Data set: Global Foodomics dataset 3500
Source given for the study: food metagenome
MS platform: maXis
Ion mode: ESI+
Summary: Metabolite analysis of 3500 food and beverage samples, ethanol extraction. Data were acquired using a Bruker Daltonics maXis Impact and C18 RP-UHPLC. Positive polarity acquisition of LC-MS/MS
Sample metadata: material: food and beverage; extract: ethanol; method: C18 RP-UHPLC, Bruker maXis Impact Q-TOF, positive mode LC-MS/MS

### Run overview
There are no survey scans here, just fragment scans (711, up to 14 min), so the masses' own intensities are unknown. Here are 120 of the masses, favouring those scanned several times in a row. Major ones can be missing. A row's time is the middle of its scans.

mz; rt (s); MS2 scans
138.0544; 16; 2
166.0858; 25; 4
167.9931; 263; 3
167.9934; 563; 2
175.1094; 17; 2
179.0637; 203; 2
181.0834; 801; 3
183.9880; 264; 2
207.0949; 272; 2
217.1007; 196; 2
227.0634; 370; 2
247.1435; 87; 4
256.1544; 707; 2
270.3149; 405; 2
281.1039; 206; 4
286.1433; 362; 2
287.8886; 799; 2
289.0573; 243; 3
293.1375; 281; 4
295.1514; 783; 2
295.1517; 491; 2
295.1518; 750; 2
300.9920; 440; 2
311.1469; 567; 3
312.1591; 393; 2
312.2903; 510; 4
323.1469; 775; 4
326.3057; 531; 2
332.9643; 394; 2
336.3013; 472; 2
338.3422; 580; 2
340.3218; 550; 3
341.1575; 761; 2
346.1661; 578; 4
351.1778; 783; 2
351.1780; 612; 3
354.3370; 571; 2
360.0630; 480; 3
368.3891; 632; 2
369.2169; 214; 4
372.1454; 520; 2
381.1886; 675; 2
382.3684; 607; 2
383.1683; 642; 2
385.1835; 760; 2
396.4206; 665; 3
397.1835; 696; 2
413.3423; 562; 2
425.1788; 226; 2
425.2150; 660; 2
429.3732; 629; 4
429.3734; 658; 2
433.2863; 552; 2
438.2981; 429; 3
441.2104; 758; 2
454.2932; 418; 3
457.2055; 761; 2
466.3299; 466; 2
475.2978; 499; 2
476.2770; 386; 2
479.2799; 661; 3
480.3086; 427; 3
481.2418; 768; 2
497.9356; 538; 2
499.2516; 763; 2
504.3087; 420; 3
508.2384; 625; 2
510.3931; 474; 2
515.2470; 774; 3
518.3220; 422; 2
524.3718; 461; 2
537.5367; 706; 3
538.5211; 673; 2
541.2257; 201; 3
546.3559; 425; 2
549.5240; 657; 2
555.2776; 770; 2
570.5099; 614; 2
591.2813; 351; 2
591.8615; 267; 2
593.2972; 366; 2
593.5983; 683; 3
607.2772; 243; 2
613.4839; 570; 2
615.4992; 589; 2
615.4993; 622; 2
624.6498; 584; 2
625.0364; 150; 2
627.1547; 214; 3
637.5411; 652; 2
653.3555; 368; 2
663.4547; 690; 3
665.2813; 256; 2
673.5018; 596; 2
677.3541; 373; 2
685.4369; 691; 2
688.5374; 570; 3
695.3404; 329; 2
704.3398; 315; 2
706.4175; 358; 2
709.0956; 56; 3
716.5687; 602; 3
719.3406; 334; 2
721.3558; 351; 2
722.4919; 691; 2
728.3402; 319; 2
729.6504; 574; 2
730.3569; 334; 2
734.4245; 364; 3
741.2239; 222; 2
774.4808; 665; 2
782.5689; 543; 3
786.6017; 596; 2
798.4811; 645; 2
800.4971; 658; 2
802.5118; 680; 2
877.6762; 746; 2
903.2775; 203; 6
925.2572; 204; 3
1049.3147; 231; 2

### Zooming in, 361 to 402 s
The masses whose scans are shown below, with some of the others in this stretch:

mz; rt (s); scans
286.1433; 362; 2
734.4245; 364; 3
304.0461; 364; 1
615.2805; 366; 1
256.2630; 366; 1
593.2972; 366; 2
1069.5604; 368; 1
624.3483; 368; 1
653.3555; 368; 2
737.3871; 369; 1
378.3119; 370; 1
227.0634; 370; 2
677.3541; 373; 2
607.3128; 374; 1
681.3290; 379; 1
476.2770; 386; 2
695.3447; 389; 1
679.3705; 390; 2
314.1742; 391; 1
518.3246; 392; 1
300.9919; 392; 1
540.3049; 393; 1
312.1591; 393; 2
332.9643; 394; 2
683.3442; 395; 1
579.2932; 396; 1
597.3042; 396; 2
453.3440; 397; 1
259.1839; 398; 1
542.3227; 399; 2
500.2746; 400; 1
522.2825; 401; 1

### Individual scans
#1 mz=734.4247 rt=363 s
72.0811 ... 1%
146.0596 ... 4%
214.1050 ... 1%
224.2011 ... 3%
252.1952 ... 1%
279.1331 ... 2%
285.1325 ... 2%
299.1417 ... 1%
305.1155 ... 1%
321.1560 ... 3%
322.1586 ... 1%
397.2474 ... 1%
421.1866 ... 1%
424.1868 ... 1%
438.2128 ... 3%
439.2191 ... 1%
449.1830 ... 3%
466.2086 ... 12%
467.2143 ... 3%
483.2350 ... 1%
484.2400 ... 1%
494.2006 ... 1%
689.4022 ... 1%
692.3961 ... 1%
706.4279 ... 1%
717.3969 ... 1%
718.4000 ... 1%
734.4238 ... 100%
Losses from the precursor: CO to 706.4279. Fragments with one fitting formula: 72.0811 C4H10N+.

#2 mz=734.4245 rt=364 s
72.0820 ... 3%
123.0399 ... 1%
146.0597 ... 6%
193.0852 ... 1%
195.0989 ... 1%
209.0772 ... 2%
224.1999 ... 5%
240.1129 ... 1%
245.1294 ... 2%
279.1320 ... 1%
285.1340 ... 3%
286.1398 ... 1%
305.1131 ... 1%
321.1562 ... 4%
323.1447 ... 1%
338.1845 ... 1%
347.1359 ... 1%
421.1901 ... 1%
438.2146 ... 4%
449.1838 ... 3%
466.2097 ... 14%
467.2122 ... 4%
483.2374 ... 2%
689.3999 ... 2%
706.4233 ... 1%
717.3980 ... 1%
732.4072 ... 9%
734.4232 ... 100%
Losses from the precursor: NH3 to 717.3980, CH3NO to 689.3999.

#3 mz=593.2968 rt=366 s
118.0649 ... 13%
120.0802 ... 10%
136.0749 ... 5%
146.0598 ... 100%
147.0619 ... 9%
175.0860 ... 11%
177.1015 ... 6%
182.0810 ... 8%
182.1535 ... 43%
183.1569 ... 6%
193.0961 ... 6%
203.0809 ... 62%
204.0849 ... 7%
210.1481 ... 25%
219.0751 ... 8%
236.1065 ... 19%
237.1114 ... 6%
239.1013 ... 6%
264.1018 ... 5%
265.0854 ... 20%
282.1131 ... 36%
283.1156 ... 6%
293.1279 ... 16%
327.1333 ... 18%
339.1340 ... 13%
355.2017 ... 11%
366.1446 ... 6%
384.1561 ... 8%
Best ion formula, uncertain: C32H41N4O7+.
Peak formulas, by exact mass: m/z 118.0649 C8H8N+; m/z 120.0802 C8H10N+; m/z 136.0749 C8H10NO+; m/z 146.0598 C9H8NO+; m/z 175.0860 C10H11N2O+; m/z 177.1015 C10H13N2O+; m/z 182.0810 C9H12NO3+; m/z 182.1535 C11H20NO+; m/z 193.0961 C10H13N2O2+; m/z 203.0809 C11H11N2O2+; m/z 210.1481 C12H20NO2+; m/z 219.0751 C11H11N2O3+; m/z 236.1065 C16H14NO+; m/z 239.1013 C11H15N2O4+; m/z 264.1018 C17H14NO2+; m/z 265.0854 C17H13O3+; m/z 282.1131 C17H16NO3+; m/z 293.1279 C18H17N2O2+; m/z 327.1333 C18H19N2O4+; m/z 339.1340 C19H19N2O4+; m/z 355.2017 C21H27N2O3+; m/z 366.1446 C20H20N3O4+

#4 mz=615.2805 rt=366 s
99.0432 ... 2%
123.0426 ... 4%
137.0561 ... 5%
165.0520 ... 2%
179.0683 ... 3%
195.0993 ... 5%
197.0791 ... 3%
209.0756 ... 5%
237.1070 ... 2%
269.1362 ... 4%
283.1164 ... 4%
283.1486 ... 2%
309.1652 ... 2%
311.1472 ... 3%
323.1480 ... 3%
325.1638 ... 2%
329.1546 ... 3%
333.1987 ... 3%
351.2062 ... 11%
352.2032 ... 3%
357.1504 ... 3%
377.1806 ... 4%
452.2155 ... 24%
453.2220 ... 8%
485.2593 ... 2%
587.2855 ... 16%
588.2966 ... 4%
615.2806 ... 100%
Best ion formula, uncertain: C32H40N4NaO7+. This ion alone may not settle the call.
Peak formulas, by exact mass: m/z 99.0432 C5H7O2+; m/z 165.0520 C7H10NaO3+; m/z 195.0993 C9H16NaO3+; m/z 197.0791 C9H10N4Na+; m/z 209.0756 C6H13N2O6+; m/z 237.1070 C8H17N2O6+; m/z 333.1987 C13H30N2NaO6+; m/z 352.2032 C24H27NNa+; m/z 587.2855 C31H40N4NaO6+; m/z 615.2806 precursor

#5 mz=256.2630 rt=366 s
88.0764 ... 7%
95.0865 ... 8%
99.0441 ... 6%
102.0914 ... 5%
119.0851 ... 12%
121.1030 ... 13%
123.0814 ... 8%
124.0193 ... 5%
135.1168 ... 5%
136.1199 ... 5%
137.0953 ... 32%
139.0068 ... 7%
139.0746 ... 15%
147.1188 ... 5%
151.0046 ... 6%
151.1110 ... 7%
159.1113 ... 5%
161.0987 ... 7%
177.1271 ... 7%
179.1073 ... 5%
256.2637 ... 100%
Fragments with one fitting formula: 102.0914 C5H12NO+.

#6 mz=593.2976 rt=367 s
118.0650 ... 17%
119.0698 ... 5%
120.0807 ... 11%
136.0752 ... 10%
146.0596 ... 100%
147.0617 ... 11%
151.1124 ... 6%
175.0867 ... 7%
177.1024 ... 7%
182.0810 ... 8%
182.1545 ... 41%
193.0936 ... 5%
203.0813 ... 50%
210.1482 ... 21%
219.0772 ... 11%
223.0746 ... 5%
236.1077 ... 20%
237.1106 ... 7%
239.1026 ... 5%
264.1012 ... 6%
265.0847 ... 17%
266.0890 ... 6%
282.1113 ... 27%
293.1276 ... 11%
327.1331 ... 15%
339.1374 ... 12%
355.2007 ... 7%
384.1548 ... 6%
Best ion formula, uncertain: C32H41N4O7+.
Peak formulas, by exact mass: m/z 118.0650 C8H8N+; m/z 120.0807 C8H10N+; m/z 136.0752 C8H10NO+; m/z 146.0596 C9H8NO+; m/z 151.1124 C10H15O+; m/z 175.0867 C10H11N2O+; m/z 177.1024 C10H13N2O+; m/z 182.0810 C9H12NO3+; m/z 182.1545 C11H20NO+; m/z 193.0936 C5H13N4O4+; m/z 203.0813 C11H11N2O2+; m/z 210.1482 C12H20NO2+; m/z 223.0746 C15H11O2+; m/z 236.1077 C16H14NO+; m/z 239.1026 C11H15N2O4+; m/z 264.1012 C17H14NO2+; m/z 265.0847 C17H13O3+; m/z 282.1113 C17H16NO3+; m/z 293.1276 C18H17N2O2+; m/z 327.1331 C18H19N2O4+; m/z 339.1374 C24H19O2+; m/z 355.2007 C21H27N2O3+; m/z 384.1548 C20H22N3O5+

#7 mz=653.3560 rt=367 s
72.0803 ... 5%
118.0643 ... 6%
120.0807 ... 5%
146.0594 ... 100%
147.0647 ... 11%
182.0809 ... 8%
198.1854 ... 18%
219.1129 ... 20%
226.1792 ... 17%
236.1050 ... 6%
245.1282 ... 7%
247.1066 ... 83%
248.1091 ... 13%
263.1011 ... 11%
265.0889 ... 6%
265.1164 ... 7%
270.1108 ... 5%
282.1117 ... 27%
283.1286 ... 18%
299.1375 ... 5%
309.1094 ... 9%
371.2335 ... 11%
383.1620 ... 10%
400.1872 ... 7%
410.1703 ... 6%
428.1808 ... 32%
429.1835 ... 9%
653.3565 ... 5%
Fragments with one fitting formula: 120.0807 C8H10N+, 118.0643 C8H8N+, 72.0803 C4H10N+.

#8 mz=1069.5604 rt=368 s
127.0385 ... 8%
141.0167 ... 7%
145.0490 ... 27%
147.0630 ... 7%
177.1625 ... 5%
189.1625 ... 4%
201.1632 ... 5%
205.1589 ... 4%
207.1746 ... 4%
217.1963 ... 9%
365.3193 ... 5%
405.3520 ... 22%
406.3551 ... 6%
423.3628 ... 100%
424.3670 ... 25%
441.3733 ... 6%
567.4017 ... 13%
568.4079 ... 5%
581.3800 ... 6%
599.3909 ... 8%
[M+H]+ of C54H84O21; probably Soyasaponin bg, CC1=C(O)C(=O)CC(OC2CC(C)(C)CC3C4=CCC5C6(C)CCC(OC7OC(C(=O)O)C(O)C(O)C7OC7OC(CO)C(O)C(O)C7OC7OC(C)C(O)C(O)C7O)C(C)(CO)C6CCC5(C)C4(C)CCC23C)O1 or a near isomer.
Peak formulas, by exact mass: m/z 127.0385 C6H7O3+; m/z 145.0490 C6H9O4+; m/z 177.1625 C13H21+; m/z 189.1625 C14H21+; m/z 201.1632 C15H21+; m/z 205.1589 C14H21O+; m/z 207.1746 C14H23O+; m/z 365.3193 C27H41+; m/z 405.3520 C30H45+; m/z 423.3628 C30H47O+; m/z 441.3733 C30H49O2+; m/z 599.3909 C36H55O7+

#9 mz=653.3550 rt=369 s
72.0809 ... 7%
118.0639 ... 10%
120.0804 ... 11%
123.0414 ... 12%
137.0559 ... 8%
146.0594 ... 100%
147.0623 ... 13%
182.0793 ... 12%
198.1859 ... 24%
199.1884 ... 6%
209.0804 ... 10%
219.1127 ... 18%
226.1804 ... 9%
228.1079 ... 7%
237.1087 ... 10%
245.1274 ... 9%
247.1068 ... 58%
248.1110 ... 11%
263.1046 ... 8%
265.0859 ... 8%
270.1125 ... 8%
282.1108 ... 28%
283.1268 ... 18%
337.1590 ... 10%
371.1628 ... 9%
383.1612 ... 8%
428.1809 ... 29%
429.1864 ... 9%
Fragments with one fitting formula: 120.0804 C8H10N+, 72.0809 C4H10N+.

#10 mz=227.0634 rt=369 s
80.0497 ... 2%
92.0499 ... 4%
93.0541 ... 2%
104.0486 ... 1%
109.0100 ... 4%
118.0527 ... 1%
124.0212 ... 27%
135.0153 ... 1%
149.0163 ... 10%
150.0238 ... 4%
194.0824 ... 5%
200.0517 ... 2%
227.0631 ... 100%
Tentatively N-phenyl-1,3-benzothiazol-2-amine, c1ccc(Nc2nc3ccccc3s2)cc1 (C13H10N2S, [M+H]+). Class: Benzothiazoles.
Candidates for C13H10N2S [M+H]+, with the chance of each: N-phenyl-1,3-benzothiazol-2-amine, c1ccc(Nc2nc3ccccc3s2)cc1, p=0.56; other, p=0.44
Peak formulas, by exact mass: m/z 80.0497 C5H6N+; m/z 92.0499 C6H6N+; m/z 104.0486 C7H6N+; m/z 109.0100 C6H5S+; m/z 124.0212 C6H6NS+; m/z 149.0163 C7H5N2S+; m/z 150.0238 C7H6N2S+•; m/z 200.0517 C12H10NS+; m/z 227.0631 precursor

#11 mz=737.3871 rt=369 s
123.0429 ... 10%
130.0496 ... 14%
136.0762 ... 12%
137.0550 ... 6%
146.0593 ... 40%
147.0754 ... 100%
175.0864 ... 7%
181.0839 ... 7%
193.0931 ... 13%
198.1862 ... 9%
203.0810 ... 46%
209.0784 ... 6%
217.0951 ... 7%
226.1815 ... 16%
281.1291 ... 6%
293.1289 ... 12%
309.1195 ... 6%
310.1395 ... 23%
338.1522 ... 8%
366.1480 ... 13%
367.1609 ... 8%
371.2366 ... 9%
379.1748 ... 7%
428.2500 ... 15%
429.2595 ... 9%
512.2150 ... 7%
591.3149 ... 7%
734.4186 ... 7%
Fragments with one fitting formula: 147.0754 C5H11N2O3+, 136.0762 C8H10NO+, 130.0496 C5H8NO3+.

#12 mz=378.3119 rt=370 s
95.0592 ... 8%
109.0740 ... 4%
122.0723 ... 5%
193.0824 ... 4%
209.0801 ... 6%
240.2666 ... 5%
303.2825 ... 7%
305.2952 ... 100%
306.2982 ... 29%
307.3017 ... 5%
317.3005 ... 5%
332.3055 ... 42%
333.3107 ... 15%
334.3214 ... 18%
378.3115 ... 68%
Losses from the precursor: CO2 to 334.3214, CH2O2 to 332.3055. Tentative formulas, best first: C22H40N3O2+ 0.17.

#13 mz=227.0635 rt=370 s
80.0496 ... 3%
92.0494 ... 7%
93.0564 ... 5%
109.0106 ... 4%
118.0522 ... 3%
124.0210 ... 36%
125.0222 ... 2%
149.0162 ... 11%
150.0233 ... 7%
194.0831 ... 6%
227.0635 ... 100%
Tentatively N-phenyl-1,3-benzothiazol-2-amine, c1ccc(Nc2nc3ccccc3s2)cc1 (C13H10N2S, [M+H]+).
Candidates for C13H10N2S [M+H]+, with the chance of each: N-phenyl-1,3-benzothiazol-2-amine, c1ccc(Nc2nc3ccccc3s2)cc1, p=0.56; other, p=0.44
Peak formulas, by exact mass: m/z 80.0496 C5H6N+; m/z 92.0494 C6H6N+; m/z 93.0564 C6H7N+•; m/z 109.0106 C6H5S+; m/z 124.0210 C6H6NS+; m/z 149.0162 C7H5N2S+; m/z 194.0831 C13H10N2+•; m/z 227.0635 precursor

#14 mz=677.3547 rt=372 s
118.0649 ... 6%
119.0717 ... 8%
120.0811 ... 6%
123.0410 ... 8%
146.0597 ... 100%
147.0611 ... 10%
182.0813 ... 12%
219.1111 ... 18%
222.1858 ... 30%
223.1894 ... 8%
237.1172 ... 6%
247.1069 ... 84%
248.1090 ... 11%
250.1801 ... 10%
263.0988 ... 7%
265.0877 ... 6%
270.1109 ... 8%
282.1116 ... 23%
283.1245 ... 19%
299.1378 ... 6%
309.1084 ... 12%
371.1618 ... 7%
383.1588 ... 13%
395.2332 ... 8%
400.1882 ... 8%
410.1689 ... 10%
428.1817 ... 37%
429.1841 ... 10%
Fragments with one fitting formula: 120.0811 C8H10N+, 118.0649 C8H8N+.

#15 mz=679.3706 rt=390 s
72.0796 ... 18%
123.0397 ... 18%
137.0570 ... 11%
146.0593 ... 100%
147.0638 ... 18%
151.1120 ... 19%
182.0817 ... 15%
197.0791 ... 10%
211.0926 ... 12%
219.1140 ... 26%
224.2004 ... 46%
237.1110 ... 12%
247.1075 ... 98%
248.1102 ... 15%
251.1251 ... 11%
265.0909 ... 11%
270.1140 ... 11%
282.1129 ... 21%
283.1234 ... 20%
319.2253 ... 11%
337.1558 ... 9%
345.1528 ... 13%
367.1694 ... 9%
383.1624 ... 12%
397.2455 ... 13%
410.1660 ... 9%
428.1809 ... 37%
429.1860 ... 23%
Fragments with one fitting formula: 151.1120 C10H15O+.

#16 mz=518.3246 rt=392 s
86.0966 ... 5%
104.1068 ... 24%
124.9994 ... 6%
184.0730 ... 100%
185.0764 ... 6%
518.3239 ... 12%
[M+H]+ of LPC 18:3, C26H48NO7P (rule-based lipid annotation).
Peak formulas, by exact mass: m/z 86.0966 C5H12N+; m/z 104.1068 C5H14NO+; m/z 124.9994 C2H6O4P+; m/z 184.0730 C5H15NO4P+; m/z 518.3239 precursor

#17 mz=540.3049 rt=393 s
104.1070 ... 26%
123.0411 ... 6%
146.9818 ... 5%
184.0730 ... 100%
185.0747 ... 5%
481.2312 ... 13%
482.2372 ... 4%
Comes out with scan 16, and the two masses fit one molecule, C26H48NO7P, as [M+H]+ there and [M+Na]+ here. That would make the ion C26H48NNaO7P+.
Peak formulas, by exact mass: m/z 104.1070 C5H14NO+; m/z 146.9818 C2H5NaO4P+; m/z 481.2312 C23H39NaO7P+

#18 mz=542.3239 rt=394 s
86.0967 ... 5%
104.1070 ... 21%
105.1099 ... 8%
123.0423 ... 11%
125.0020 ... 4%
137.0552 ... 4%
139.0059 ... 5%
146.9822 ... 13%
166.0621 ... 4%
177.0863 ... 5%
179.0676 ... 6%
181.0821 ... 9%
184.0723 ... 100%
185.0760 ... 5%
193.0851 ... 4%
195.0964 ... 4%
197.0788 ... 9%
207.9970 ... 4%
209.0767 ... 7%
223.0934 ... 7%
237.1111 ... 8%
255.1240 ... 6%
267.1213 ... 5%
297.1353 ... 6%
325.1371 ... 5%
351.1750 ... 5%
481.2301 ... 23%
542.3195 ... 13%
Probably LPC 20:5, C28H48NO7P, as [M+H]+. A better scan would help confirm this.
Peak formulas, by exact mass: m/z 86.0967 C5H12N+; m/z 104.1070 C5H14NO+; m/z 166.0621 C5H13NO3P+; m/z 184.0723 C5H15NO4P+; m/z 193.0851 C11H13O3+; m/z 237.1111 C13H17O4+; m/z 542.3195 precursor

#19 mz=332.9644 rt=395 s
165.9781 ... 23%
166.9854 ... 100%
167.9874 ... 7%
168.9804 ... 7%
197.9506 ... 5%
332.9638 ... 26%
Likely inorganic or metal-containing ion. A better scan would help confirm this.

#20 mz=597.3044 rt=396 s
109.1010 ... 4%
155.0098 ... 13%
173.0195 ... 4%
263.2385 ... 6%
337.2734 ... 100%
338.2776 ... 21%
A weak lead: LPI 18:2, C27H49O12P, [M+H]+.
Peak formulas, by exact mass: m/z 109.1010 C8H13+; m/z 155.0098 C3H8O5P+; m/z 337.2734 C21H37O3+

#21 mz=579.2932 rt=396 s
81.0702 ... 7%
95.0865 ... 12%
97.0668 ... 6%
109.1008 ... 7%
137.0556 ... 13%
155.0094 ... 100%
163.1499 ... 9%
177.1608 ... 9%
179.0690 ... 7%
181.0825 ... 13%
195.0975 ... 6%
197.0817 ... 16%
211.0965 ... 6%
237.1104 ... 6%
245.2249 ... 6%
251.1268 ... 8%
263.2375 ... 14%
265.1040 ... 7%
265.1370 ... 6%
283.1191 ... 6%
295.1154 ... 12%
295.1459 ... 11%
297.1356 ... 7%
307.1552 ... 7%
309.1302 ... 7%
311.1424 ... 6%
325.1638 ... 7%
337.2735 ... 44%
Best ion formula, uncertain: C32H44NaO8+.
Peak formulas, by exact mass: m/z 81.0702 C6H9+; m/z 109.1008 C8H13+; m/z 179.0690 C10H11O3+; m/z 181.0825 C8H14NaO3+; m/z 211.0965 C11H15O4+; m/z 245.2249 C18H29+; m/z 251.1268 C14H19O4+; m/z 263.2375 C18H31O+; m/z 265.1040 C12H18NaO5+; m/z 295.1154 C13H20NaO6+; m/z 309.1302 C14H22NaO6+; m/z 311.1424 C23H19O+; m/z 325.1638 C17H25O6+; m/z 337.2735 C21H37O3+

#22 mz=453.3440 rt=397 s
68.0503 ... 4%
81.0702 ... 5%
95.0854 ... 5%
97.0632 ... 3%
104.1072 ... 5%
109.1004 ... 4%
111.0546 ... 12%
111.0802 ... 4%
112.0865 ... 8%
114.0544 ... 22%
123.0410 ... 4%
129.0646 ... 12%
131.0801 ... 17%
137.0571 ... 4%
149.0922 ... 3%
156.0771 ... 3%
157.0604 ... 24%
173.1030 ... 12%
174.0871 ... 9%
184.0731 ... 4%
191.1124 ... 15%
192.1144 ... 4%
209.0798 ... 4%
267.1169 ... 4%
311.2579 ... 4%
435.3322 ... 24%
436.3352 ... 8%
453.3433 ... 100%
Losses from the precursor: H2O to 435.3322. Fragments with one fitting formula: 173.1030 C6H13N4O2+, 157.0604 C6H9N2O3+, 149.0922 C5H13N2O3+, 114.0544 C5H8NO2+, 112.0865 C5H10N3+, 111.0802 C7H11O+, 111.0546 C5H7N2O+, 109.1004 C8H13+, 104.1072 C5H14NO+, 95.0854 C7H11+, 81.0702 C6H9+.

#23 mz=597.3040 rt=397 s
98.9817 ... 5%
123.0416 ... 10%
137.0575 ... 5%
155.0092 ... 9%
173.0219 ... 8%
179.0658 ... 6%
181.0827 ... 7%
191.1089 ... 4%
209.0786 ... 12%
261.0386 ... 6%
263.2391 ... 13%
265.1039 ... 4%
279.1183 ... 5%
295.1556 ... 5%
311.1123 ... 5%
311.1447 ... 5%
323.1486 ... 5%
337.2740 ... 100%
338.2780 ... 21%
Best ion formula, uncertain: C32H46NaO9+. Class: Glycerophospholipids.
Peak formulas, by exact mass: m/z 137.0575 C6H10NaO2+; m/z 181.0827 C8H14NaO3+; m/z 209.0786 C9H14NaO4+; m/z 261.0386 C13H9O6+; m/z 265.1039 C12H18NaO5+; m/z 311.1123 C15H19O7+; m/z 311.1447 C14H24NaO6+; m/z 323.1486 C17H23O6+; m/z 337.2740 C21H37O3+

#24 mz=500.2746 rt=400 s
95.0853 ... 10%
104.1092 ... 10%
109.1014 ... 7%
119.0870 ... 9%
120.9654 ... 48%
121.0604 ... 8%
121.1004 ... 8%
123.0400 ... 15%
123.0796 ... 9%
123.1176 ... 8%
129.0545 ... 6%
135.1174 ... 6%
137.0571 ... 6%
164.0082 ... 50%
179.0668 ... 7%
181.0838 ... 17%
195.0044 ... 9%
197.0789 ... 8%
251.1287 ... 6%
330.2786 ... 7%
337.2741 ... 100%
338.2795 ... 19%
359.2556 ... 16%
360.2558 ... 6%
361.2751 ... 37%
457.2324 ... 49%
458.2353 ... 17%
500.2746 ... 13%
Probably LPE 18:2, C23H44NO7P, as [M+Na]+.
Peak formulas, by exact mass: m/z 95.0853 C7H11+; m/z 109.1014 C8H13+; m/z 121.1004 C9H13+; m/z 123.0796 C8H11O+; m/z 129.0545 C6H9O3+; m/z 135.1174 C10H15+; m/z 137.0571 C6H10NaO2+; m/z 164.0082 C2H8NNaO4P+; m/z 179.0668 C8H12NaO3+; m/z 181.0838 C8H14NaO3+; m/z 197.0789 C8H14NaO4+; m/z 330.2786 C22H36NO+; m/z 337.2741 C21H37O3+; m/z 359.2556 C21H36NaO3+; m/z 457.2324 C21H39NaO7P+; m/z 500.2746 precursor

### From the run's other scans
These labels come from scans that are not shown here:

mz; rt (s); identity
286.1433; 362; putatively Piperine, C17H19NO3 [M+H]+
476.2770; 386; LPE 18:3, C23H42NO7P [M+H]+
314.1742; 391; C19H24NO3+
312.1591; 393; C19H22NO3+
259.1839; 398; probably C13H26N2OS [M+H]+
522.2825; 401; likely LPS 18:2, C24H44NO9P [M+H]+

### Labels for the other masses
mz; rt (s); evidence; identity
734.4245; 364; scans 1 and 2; unknown
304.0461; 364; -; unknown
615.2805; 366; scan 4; tentatively C32H40N4NaO7+
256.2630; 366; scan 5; unknown
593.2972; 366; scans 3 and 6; tentatively C32H41N4O7+
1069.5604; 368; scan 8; likely Soyasaponin bg or an isomer, C54H84O21 [M+H]+
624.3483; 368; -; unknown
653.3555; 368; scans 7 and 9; unknown
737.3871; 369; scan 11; unknown
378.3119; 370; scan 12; unknown
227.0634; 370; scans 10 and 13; tentatively N-phenyl-1,3-benzothiazol-2-amine, C13H10N2S [M+H]+, usually a lab contaminant
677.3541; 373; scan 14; unknown
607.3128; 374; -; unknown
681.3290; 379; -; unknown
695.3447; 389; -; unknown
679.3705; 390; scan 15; unknown
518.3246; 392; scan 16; LPC 18:3, C26H48NO7P [M+H]+
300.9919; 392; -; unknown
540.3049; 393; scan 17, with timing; probably [M+Na]+ of the molecule that gives 518.3246 (LPC 18:3)
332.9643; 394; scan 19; probably an inorganic or metal-containing ion
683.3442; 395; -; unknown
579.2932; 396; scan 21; tentatively C32H44NaO8+
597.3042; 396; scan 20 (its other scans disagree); tentatively LPI 18:2, C27H49O12P [M+H]+
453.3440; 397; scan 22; unknown
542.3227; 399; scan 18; likely LPC 20:5, C28H48NO7P [M+H]+
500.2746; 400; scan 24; likely LPE 18:2, C23H44NO7P [M+Na]+

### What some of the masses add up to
- At 392 s, 2 masses probably come from one molecule, LPC 18:3 (C26H48NO7P): 518.3246 [M+H]+ and 540.3049 [M+Na]+.